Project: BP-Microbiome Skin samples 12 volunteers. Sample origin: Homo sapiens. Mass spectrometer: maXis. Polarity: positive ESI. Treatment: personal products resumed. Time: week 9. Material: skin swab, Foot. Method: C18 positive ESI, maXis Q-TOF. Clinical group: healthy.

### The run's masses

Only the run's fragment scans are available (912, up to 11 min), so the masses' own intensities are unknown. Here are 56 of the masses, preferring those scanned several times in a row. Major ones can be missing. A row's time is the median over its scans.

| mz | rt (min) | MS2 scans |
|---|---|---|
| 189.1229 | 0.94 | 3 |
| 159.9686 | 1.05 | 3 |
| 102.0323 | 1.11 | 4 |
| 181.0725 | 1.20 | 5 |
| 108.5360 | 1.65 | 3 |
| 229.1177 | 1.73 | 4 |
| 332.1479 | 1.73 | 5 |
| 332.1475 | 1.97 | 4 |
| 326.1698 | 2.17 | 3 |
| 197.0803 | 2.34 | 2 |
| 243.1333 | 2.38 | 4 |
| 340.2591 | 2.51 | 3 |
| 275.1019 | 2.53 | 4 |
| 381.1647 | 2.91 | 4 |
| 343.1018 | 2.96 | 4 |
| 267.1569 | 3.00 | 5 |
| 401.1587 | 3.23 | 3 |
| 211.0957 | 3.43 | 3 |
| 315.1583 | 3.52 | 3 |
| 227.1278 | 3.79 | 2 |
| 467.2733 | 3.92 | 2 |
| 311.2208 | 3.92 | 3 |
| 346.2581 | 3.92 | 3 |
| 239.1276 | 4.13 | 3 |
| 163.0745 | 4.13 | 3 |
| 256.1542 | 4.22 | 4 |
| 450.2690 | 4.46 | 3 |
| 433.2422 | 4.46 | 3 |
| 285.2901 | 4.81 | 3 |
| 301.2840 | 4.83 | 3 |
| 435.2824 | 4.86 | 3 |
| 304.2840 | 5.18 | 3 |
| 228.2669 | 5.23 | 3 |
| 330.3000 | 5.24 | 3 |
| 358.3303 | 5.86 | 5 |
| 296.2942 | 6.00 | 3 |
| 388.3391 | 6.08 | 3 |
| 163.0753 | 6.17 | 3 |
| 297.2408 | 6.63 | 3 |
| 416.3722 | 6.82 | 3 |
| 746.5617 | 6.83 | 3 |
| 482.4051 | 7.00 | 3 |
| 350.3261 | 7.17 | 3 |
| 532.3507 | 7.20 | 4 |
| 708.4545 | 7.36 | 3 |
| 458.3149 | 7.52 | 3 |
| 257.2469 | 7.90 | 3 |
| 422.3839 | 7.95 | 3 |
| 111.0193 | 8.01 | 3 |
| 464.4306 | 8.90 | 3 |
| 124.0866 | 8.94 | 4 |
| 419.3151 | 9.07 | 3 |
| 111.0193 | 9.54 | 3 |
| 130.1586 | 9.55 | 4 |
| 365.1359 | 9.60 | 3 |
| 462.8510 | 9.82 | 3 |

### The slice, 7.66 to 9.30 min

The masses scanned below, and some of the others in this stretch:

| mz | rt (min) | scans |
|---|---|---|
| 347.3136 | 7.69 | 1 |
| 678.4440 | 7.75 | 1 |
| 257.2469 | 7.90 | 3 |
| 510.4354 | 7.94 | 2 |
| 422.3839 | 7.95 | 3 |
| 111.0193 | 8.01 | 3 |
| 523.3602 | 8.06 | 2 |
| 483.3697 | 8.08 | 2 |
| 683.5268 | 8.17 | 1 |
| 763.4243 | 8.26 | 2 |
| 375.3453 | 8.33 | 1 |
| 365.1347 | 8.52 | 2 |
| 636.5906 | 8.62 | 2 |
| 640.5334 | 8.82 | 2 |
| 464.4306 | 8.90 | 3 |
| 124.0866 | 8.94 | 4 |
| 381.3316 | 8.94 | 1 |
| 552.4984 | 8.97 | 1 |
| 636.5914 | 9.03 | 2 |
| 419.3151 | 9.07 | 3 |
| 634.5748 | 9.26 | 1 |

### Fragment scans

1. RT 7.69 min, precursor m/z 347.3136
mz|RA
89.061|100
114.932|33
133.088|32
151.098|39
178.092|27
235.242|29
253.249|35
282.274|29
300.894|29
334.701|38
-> The ion is C20H43O4+. A better scan would help confirm this. Much of the strong signal is not assigned to this ion.

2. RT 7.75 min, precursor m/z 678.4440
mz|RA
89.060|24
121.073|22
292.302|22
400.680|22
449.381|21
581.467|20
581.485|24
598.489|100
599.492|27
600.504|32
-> Neutral losses: SO3 to 598.489. Small ions: 89.060 C4H9O2+. Often a marker: 89.060 (polyethylene glycol unit); isomers are possible.

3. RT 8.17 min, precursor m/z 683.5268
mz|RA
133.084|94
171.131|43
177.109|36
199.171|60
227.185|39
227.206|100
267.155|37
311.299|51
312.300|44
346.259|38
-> Ion formula probably C36H75O11+. Another ion of the same compound would help confirm this. Much of the strong signal is not assigned to this ion.

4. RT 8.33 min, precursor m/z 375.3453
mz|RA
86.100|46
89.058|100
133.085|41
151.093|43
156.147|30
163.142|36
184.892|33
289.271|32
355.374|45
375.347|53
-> Ion formula probably C22H47O4+. A better scan would help confirm this. Much of the strong signal is not assigned to this ion.

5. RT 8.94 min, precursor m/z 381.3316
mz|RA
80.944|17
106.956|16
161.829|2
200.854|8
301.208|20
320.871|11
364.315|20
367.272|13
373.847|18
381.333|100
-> Ion formula probably C22H46NaO3+. Another ion of the same compound would help confirm this.

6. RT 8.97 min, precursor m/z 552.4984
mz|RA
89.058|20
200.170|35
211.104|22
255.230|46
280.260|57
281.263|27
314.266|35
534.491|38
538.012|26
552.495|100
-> Ion formula probably C34H66NO4+. Much of the strong signal is not assigned to this ion.

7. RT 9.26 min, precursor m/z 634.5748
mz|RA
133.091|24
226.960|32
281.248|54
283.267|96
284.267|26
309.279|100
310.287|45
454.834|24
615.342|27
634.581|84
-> No annotation.

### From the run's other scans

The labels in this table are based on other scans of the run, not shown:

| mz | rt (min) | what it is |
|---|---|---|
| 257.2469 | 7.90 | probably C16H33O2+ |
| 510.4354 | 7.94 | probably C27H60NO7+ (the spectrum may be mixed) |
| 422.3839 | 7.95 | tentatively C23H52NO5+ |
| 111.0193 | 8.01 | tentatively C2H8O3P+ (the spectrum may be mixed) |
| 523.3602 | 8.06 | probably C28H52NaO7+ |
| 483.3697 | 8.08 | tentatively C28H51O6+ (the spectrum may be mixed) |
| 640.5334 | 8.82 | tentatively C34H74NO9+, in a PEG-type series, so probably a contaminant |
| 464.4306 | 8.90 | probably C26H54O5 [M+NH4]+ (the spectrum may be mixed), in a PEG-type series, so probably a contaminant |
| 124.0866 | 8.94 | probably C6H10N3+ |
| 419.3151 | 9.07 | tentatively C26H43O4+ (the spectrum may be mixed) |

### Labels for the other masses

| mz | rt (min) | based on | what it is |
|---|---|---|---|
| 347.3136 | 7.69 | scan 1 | probably C20H43O4+ (the spectrum may be mixed) |
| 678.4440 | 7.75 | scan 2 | unassigned |
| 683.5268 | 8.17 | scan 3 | tentatively C36H75O11+ (the spectrum may be mixed) |
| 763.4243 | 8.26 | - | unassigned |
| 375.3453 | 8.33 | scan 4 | tentatively C22H47O4+ (the spectrum may be mixed) |
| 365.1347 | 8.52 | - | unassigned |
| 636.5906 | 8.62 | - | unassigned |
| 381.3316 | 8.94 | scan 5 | tentatively C22H46NaO3+ |
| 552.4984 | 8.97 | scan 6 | tentatively C34H66NO4+ (the spectrum may be mixed) |
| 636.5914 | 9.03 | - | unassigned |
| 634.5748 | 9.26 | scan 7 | unassigned |